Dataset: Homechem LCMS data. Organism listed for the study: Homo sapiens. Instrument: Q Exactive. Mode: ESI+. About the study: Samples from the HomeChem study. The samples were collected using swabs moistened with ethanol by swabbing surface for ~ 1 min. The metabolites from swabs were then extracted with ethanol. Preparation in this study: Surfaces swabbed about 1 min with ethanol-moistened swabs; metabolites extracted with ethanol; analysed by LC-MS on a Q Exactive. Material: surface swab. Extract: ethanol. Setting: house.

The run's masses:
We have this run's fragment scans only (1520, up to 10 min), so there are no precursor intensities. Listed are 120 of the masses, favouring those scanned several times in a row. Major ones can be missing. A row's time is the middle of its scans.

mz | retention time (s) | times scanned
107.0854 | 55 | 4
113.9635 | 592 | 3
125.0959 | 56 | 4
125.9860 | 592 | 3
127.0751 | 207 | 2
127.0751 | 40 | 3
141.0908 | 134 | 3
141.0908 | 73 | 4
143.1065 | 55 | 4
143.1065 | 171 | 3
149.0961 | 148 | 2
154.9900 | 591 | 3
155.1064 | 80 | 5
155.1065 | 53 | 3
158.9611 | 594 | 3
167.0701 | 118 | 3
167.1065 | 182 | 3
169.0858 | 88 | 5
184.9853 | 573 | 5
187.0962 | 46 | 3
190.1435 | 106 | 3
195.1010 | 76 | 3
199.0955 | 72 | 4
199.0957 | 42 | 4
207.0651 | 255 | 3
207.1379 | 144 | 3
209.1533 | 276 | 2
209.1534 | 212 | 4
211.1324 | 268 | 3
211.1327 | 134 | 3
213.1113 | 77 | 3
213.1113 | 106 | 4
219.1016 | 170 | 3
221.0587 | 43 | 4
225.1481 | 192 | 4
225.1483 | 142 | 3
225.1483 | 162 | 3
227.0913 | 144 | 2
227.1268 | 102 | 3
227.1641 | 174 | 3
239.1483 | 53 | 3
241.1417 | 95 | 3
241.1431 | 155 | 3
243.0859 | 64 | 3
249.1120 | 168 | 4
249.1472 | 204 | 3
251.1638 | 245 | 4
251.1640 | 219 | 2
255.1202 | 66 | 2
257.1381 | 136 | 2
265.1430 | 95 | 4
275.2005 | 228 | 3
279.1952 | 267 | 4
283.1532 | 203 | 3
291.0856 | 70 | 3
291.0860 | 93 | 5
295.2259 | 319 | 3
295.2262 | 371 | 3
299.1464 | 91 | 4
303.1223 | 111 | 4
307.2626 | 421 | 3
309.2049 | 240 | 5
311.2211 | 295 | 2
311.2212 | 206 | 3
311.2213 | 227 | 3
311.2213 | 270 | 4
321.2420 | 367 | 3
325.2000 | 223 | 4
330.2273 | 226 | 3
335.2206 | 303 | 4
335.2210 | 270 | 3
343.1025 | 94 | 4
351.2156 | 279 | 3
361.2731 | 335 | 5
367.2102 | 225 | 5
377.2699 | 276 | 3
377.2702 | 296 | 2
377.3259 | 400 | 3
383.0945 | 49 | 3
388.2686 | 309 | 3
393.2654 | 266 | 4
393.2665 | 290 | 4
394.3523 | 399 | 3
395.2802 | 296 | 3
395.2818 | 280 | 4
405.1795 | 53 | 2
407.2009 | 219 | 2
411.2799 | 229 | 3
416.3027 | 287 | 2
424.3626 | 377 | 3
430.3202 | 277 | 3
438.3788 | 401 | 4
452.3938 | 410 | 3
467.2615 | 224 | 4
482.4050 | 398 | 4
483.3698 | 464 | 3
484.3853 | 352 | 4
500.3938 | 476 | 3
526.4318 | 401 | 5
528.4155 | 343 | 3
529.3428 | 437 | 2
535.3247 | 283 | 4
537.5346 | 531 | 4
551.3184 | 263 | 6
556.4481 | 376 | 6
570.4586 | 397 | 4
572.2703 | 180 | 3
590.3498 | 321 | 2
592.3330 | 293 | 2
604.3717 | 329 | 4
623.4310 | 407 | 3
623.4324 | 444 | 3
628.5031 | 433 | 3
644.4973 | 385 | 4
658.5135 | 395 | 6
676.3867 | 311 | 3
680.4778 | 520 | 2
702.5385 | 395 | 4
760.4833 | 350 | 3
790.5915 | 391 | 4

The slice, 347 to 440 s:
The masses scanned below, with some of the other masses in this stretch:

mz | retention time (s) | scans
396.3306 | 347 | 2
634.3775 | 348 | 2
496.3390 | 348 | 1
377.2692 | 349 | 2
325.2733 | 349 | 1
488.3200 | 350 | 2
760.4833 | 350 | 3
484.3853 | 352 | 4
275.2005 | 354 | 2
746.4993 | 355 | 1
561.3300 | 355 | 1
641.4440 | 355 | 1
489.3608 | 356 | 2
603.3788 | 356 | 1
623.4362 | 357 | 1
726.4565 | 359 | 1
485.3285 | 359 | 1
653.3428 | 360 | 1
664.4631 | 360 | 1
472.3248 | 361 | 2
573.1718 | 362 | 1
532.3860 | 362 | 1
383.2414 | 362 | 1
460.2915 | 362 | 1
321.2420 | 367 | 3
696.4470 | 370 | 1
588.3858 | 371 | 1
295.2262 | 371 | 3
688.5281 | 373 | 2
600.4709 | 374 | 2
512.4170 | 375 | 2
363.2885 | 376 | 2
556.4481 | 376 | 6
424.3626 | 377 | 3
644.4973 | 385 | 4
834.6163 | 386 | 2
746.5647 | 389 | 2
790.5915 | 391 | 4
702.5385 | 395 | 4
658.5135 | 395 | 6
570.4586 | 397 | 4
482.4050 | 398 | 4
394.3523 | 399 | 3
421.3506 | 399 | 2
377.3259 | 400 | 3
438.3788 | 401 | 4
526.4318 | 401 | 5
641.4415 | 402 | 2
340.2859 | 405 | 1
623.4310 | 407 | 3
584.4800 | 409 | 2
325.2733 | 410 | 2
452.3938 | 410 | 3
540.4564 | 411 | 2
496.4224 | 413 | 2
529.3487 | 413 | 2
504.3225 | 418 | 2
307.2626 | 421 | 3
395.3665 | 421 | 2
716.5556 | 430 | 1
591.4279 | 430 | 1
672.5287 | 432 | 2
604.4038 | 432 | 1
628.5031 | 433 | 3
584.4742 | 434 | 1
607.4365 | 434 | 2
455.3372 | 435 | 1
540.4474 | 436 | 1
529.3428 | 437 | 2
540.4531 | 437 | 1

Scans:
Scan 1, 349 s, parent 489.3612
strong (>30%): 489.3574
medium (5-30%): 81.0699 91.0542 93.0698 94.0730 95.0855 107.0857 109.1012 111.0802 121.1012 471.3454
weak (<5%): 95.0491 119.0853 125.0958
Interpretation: Low-mass fragments fit 119.0853 C9H11+, 111.0802 C7H11O+, 109.1012 C8H13+, 107.0857 C8H11+, 95.0855 C7H11+, 95.0491 C6H7O+, 93.0698 C7H9+, 91.0542 C7H7+, 81.0699 C6H9+. Possible markers: 91.0542 (benzyl or tropylium).

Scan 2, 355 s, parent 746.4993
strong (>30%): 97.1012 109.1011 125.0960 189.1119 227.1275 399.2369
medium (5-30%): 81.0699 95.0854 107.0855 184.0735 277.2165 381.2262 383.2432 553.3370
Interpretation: Ion C39H72NO12+, likely [M+NH4]+ of C39H68O12; structure open.
Peak assignments:
m/z 399.2369 C21H35O7+
m/z 383.2432 C21H35O6+
m/z 381.2262 C21H33O6+
m/z 277.2165 C18H29O2+
m/z 227.1275 C12H19O4+
m/z 189.1119 C9H17O4+
m/z 109.1011 C8H13+
m/z 107.0855 C8H11+
m/z 97.1012 C7H13+
m/z 95.0854 C7H11+
m/z 81.0699 C6H9+

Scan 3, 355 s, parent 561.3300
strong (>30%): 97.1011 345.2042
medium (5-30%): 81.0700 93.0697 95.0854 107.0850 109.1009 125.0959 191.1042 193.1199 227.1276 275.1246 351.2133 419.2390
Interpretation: Low-mass fragments fit 109.1009 C8H13+, 107.0850 C8H11+, 97.1011 C7H13+, 95.0854 C7H11+, 93.0697 C7H9+, 81.0700 C6H9+.

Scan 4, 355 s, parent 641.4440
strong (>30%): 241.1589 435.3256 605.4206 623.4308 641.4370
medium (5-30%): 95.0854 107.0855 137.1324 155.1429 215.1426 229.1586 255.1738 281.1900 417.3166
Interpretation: Best ion formula, uncertain: C39H61O7+. This ion alone may not settle the call.
Peak assignments:
m/z 641.4370 C39H61O7+ precursor
m/z 623.4308 C39H59O6+ loss of H2O
m/z 605.4206 C39H57O5+ loss of 2 H2O
m/z 435.3256 C30H43O2+
m/z 417.3166 C30H41O+
m/z 281.1900 C20H25O+
m/z 255.1738 C18H23O+
m/z 241.1589 C17H21O+
m/z 229.1586 C16H21O+
m/z 215.1426 C15H19O+
m/z 155.1429 C10H19O+
m/z 137.1324 C10H17+
m/z 107.0855 C8H11+
m/z 95.0854 C7H11+

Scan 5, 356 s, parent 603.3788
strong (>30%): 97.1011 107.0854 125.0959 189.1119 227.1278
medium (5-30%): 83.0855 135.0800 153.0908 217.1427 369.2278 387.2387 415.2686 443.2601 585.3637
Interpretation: Low-mass fragments fit 107.0854 C8H11+, 97.1011 C7H13+, 83.0855 C6H11+.

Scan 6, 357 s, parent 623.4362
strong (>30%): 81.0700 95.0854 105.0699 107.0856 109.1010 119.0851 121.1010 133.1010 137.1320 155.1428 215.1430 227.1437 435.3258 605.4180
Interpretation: Low-mass fragments fit 137.1320 C10H17+, 133.1010 C10H13+, 119.0851 C9H11+, 109.1010 C8H13+, 107.0856 C8H11+, 105.0699 C8H9+, 95.0854 C7H11+, 81.0700 C6H9+.

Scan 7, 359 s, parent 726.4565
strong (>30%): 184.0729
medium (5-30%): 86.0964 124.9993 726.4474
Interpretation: Tentative formulas, best first: C42H64NO9+ 0.35. Low-mass fragments fit 86.0964 C5H12N+.

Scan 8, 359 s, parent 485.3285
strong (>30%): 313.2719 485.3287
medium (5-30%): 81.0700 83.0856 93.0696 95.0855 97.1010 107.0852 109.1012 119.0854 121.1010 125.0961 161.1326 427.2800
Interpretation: Tentative formulas, best first: C27H49O5S+ 0.62. If right, neutral C27H48O5S, [M+H]+. Assuming C27H49O5S+: assigned product ions: 313.2719 C19H37O3+, 161.1326 C12H17+, 119.0854 C9H11+, 109.1012 C8H13+, 107.0852 C8H11+, 97.1010 C7H13+, 95.0855 C7H11+, 93.0696 C7H9+, 83.0856 C6H11+, 81.0700 C6H9+.

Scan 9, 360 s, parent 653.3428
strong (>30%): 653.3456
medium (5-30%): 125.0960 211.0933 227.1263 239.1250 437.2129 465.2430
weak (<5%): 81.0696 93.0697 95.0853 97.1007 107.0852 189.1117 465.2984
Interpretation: Low-mass fragments fit 107.0852 C8H11+, 97.1007 C7H13+, 95.0853 C7H11+, 93.0697 C7H9+, 81.0696 C6H9+.

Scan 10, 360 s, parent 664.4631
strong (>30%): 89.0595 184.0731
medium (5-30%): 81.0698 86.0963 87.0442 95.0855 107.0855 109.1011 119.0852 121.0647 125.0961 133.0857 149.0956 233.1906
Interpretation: Low-mass fragments fit 133.0857 C6H13O3+, 121.0647 C8H9O+, 119.0852 C9H11+, 109.1011 C8H13+, 107.0855 C8H11+, 95.0855 C7H11+, 89.0595 C4H9O2+, 87.0442 C4H7O2+, 86.0963 C5H12N+, 81.0698 C6H9+. Possible markers: 133.0857 (polyethylene glycol unit), 89.0595 (polyethylene glycol unit).

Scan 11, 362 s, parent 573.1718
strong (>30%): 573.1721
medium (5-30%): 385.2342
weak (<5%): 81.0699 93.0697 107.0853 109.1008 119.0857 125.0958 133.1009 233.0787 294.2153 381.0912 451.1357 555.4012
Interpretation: Best ion formula, uncertain: C30H30NaO10+. This ion alone may not settle the call.

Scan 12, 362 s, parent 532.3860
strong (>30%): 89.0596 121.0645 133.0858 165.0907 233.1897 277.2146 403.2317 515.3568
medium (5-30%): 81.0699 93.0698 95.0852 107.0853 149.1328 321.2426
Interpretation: [M+NH4]+ of C28H50O8; best candidate, uncertain: CC(C)(C)CC(C)(C)c1ccc(OCCOCCOCCOCCOCCOCCOCCO)cc1. Class: Benzene and substituted derivatives.
Chance of each structure for C28H50O8 [M+NH4]+:
CC(C)(C)CC(C)(C)c1ccc(OCCOCCOCCOCCOCCOCCOCCO)cc1 0.68
none of these 0.32
Peak assignments:
m/z 515.3568 C28H51O8+ loss of NH3
m/z 403.2317 C20H35O8+
m/z 277.2146 C18H29O2+
m/z 233.1897 C16H25O+
m/z 165.0907 C10H13O2+
m/z 149.1328 C11H17+
m/z 121.0645 C8H9O+
m/z 107.0853 C8H11+
m/z 95.0852 C7H11+
m/z 93.0698 C7H9+
m/z 81.0699 C6H9+

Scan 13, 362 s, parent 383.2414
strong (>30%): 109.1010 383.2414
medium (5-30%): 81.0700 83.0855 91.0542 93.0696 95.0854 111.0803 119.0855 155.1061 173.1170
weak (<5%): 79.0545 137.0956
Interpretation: Best ion formula, uncertain: C21H35O6+. This scan alone may not settle the call.
Peak assignments:
m/z 383.2414 C21H35O6+ precursor
m/z 173.1170 C9H17O3+
m/z 155.1061 C9H15O2+
m/z 137.0956 C9H13O+
m/z 119.0855 C9H11+
m/z 111.0803 C7H11O+
m/z 109.1010 C8H13+
m/z 95.0854 C7H11+
m/z 93.0696 C7H9+
m/z 91.0542 C7H7+
m/z 83.0855 C6H11+
m/z 81.0700 C6H9+
m/z 79.0545 C6H7+

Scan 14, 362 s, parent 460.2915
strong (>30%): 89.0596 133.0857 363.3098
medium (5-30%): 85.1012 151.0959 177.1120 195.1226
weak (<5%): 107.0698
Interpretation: Tentatively CCCCCCCCCCCCOCCOCCOCCOCCOS(=O)(=O)O or a related isomer (C20H42O8S, [M+NH4]+). Class: Organic sulfuric acids and derivatives. This scan alone may not settle the call.
Peak assignments:
m/z 363.3098 C20H43O5+ loss of H3NO3S
m/z 195.1226 C8H19O5+
m/z 177.1120 C8H17O4+
m/z 151.0959 C6H15O4+
m/z 133.0857 C6H13O3+
m/z 107.0698 C4H11O3+
m/z 89.0596 C4H9O2+
m/z 85.1012 C6H13+

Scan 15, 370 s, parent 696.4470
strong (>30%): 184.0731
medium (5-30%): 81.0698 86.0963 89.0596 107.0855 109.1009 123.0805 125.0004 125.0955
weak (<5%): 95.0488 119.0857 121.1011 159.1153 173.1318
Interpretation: Tentative formulas, best first: C41H62NO8+ 0.48. Low-mass fragments fit 109.1009 C8H13+, 107.0855 C8H11+, 89.0596 C4H9O2+, 86.0963 C5H12N+, 81.0698 C6H9+.

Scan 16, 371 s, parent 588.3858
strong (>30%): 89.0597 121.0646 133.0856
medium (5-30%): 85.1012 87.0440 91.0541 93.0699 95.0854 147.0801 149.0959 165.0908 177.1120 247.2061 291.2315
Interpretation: Tentative formulas, best first: C34H54NO7+ 0.18. Low-mass fragments fit 149.0959 C10H13O+, 121.0646 C8H9O+, 95.0854 C7H11+, 93.0699 C7H9+, 91.0541 C7H7+, 89.0597 C4H9O2+, 87.0440 C4H7O2+, 85.1012 C6H13+. Possible markers: 89.0597 (polyethylene glycol unit).

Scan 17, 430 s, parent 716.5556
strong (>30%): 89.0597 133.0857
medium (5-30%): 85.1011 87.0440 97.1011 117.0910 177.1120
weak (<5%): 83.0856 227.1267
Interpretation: Tentatively CCCCCCCCCCCCCCOCCOCCOCCOCCOCCOCCOCCOCCOCCOCCOCCO or a related isomer (C36H74O12, [M+NH4]+). Class: Organooxygen compounds.
Peak assignments:
m/z 227.1267 C12H19O4+
m/z 177.1120 C8H17O4+
m/z 133.0857 C6H13O3+
m/z 117.0910 C6H13O2+
m/z 97.1011 C7H13+
m/z 89.0597 C4H9O2+
m/z 87.0440 C4H7O2+
m/z 85.1011 C6H13+
m/z 83.0856 C6H11+

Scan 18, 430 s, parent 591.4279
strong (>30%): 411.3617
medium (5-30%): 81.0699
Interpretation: Tentatively CCC(CCC(C)C1CCC2C3C(=O)C=C4CC(OC5OC(CO)C(O)C(O)C5O)CCC4(C)C3CCC12C)C(C)C or a related isomer (C35H58O7, [M+H]+). Class: Steroids and steroid derivatives.
Peak assignments:
m/z 411.3617 C29H47O+
m/z 81.0699 C6H9+

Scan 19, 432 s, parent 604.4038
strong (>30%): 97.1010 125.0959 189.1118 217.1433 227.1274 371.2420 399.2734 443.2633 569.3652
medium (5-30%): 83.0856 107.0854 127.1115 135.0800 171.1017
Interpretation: Ion C31H58NO10+, likely [M+NH4]+ of C31H54O10; structure open.
Peak assignments:
m/z 569.3652 C31H53O9+ loss of H2O + NH3
m/z 443.2633 C23H39O8+
m/z 399.2734 C22H39O6+
m/z 371.2420 C20H35O6+
m/z 227.1274 C12H19O4+
m/z 217.1433 C11H21O4+
m/z 189.1118 C9H17O4+
m/z 171.1017 C9H15O3+
m/z 127.1115 C8H15O+
m/z 107.0854 C8H11+
m/z 97.1010 C7H13+
m/z 83.0856 C6H11+

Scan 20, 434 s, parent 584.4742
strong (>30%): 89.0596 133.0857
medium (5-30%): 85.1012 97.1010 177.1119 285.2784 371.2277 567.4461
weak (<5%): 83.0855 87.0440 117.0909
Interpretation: Tentatively CCCCCCCCCCCCCCOCCOCCOCCOCCOCCOCCOCCOCCO or a related isomer (C30H62O9, [M+NH4]+). Class: Organooxygen compounds.
Peak assignments:
m/z 567.4461 C30H63O9+ loss of NH3
m/z 371.2277 C16H35O9+
m/z 285.2784 C18H37O2+
m/z 177.1119 C8H17O4+
m/z 133.0857 C6H13O3+
m/z 117.0909 C6H13O2+
m/z 97.1010 C7H13+
m/z 89.0596 C4H9O2+
m/z 87.0440 C4H7O2+
m/z 85.1012 C6H13+
m/z 83.0855 C6H11+

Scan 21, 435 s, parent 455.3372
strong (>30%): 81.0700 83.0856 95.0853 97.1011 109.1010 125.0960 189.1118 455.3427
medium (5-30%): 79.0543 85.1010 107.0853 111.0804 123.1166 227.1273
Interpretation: Tentative formulas, best first: C26H47O6+ 0.72. If right, neutral C26H46O6, [M+H]+. Assuming C26H47O6+: peaks explained: 227.1273 C12H19O4+, 189.1118 C9H17O4+, 123.1166 C9H15+, 111.0804 C7H11O+, 109.1010 C8H13+, 107.0853 C8H11+, 97.1011 C7H13+, 95.0853 C7H11+, 85.1010 C6H13+, 83.0856 C6H11+, 81.0700 C6H9+, 79.0543 C6H7+.

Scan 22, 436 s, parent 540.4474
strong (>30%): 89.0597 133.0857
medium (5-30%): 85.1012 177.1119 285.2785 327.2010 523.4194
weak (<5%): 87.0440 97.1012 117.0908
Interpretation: Tentatively CCCCCCCCCCCCCCOCCOCCOCCOCCOCCOCCOCCO or a related isomer (C28H58O8, [M+NH4]+). Class: Organooxygen compounds.
Peak assignments:
m/z 523.4194 C28H59O8+ loss of NH3
m/z 327.2010 C14H31O8+
m/z 285.2785 C18H37O2+
m/z 117.0908 C6H13O2+
m/z 97.1012 C7H13+
m/z 87.0440 C4H7O2+
m/z 85.1012 C6H13+

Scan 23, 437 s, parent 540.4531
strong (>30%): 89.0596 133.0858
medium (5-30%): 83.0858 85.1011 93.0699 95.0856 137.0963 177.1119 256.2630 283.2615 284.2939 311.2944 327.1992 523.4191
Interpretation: Low-mass fragments fit 137.0963 C9H13O+, 133.0858 C6H13O3+, 95.0856 C7H11+, 93.0699 C7H9+, 89.0596 C4H9O2+, 85.1011 C6H13+, 83.0858 C6H11+. Possible markers: 133.0858 (polyethylene glycol unit), 89.0596 (polyethylene glycol unit).

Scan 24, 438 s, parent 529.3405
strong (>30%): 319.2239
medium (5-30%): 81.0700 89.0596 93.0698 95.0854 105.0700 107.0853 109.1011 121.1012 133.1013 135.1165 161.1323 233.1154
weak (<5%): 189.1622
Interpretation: Best ion formula, uncertain: C25H53O9S+. This ion alone may not settle the call.

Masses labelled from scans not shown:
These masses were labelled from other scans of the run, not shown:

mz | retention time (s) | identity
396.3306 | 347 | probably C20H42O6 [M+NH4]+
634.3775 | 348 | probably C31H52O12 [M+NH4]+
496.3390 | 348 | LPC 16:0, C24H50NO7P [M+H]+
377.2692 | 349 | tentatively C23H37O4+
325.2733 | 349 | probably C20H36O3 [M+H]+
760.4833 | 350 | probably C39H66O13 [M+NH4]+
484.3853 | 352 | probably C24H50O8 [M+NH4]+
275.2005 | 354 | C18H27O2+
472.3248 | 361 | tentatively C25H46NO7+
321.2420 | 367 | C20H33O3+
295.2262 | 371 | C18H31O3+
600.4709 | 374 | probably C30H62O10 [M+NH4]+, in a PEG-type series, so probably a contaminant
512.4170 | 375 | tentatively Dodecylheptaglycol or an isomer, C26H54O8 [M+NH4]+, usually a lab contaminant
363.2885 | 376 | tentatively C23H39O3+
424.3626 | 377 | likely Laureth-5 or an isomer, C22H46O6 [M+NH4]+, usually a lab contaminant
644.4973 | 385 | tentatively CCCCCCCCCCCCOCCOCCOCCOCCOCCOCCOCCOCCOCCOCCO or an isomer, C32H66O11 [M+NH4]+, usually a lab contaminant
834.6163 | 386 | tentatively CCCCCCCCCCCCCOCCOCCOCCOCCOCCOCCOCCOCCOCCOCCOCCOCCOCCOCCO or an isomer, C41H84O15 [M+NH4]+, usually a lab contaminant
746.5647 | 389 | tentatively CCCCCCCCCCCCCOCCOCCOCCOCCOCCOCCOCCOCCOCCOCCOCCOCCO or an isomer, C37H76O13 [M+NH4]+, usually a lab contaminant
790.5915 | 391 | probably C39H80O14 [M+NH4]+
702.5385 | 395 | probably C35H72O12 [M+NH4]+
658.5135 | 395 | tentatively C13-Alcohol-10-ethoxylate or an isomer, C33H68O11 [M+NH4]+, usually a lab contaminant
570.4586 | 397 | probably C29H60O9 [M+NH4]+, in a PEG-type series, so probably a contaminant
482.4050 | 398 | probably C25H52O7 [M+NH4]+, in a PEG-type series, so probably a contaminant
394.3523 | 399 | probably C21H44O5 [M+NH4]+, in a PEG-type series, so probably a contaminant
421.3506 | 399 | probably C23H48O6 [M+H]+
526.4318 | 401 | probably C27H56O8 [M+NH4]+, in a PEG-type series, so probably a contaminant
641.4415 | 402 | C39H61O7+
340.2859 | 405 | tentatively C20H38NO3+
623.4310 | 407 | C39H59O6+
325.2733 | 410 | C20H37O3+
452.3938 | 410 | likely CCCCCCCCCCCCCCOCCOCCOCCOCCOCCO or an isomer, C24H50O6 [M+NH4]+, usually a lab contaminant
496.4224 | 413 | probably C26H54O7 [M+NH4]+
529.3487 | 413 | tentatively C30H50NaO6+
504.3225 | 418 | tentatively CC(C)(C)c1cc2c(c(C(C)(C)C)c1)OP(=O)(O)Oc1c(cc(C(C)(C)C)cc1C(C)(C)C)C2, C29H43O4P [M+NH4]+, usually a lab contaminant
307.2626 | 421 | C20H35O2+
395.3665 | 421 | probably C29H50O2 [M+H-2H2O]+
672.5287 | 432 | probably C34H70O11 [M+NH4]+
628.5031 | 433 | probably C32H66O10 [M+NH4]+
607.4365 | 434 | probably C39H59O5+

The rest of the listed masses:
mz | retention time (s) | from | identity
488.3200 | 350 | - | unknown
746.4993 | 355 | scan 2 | probably C39H68O12 [M+NH4]+
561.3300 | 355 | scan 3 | unknown
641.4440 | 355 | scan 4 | tentatively C39H61O7+
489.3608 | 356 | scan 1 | unknown
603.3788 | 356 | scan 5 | unknown
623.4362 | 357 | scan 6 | unknown
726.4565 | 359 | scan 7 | unknown
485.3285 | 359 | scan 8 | unknown
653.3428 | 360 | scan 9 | unknown
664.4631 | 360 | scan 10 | unknown
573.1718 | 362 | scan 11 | tentatively C30H30NaO10+
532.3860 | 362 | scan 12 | tentatively CC(C)(C)CC(C)(C)c1ccc(OCCOCCOCCOCCOCCOCCOCCO)cc1, C28H50O8 [M+NH4]+, usually a lab contaminant
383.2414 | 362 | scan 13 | tentatively C21H35O6+
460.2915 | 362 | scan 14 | tentatively CCCCCCCCCCCCOCCOCCOCCOCCOS(=O)(=O)O or an isomer, C20H42O8S [M+NH4]+, usually a lab contaminant
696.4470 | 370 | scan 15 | unknown
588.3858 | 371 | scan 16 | unknown
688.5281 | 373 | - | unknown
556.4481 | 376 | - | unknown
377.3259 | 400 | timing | probably [M+H]+ of the molecule that gives 394.3523 (C21H44O5), in a PEG-type series, so probably a contaminant
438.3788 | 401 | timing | probably [M+NH4]+ of the molecule that gives 421.3506 (C23H48O6)
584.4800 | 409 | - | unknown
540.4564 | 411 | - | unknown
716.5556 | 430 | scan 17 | tentatively CCCCCCCCCCCCCCOCCOCCOCCOCCOCCOCCOCCOCCOCCOCCOCCO or an isomer, C36H74O12 [M+NH4]+, usually a lab contaminant
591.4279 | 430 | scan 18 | tentatively CCC(CCC(C)C1CCC2C3C(=O)C=C4CC(OC5OC(CO)C(O)C(O)C5O)CCC4(C)C3CCC12C)C(C)C or an isomer, C35H58O7 [M+H]+
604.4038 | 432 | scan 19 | probably C31H54O10 [M+NH4]+
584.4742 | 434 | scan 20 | tentatively CCCCCCCCCCCCCCOCCOCCOCCOCCOCCOCCOCCOCCO or an isomer, C30H62O9 [M+NH4]+, usually a lab contaminant
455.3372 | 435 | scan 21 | unknown
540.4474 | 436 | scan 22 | tentatively CCCCCCCCCCCCCCOCCOCCOCCOCCOCCOCCOCCO or an isomer, C28H58O8 [M+NH4]+, usually a lab contaminant
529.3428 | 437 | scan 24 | tentatively C25H53O9S+
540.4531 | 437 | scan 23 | unknown

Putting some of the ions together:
- At 399 s, 2 masses probably come from one molecule, C21H44O5, in a PEG-type series, so probably a contaminant: 394.3523 [M+NH4]+ and 377.3259 [M+H]+.
- At 399 s, 2 masses probably come from one molecule, C23H48O6: 421.3506 [M+H]+ and 438.3788 [M+NH4]+.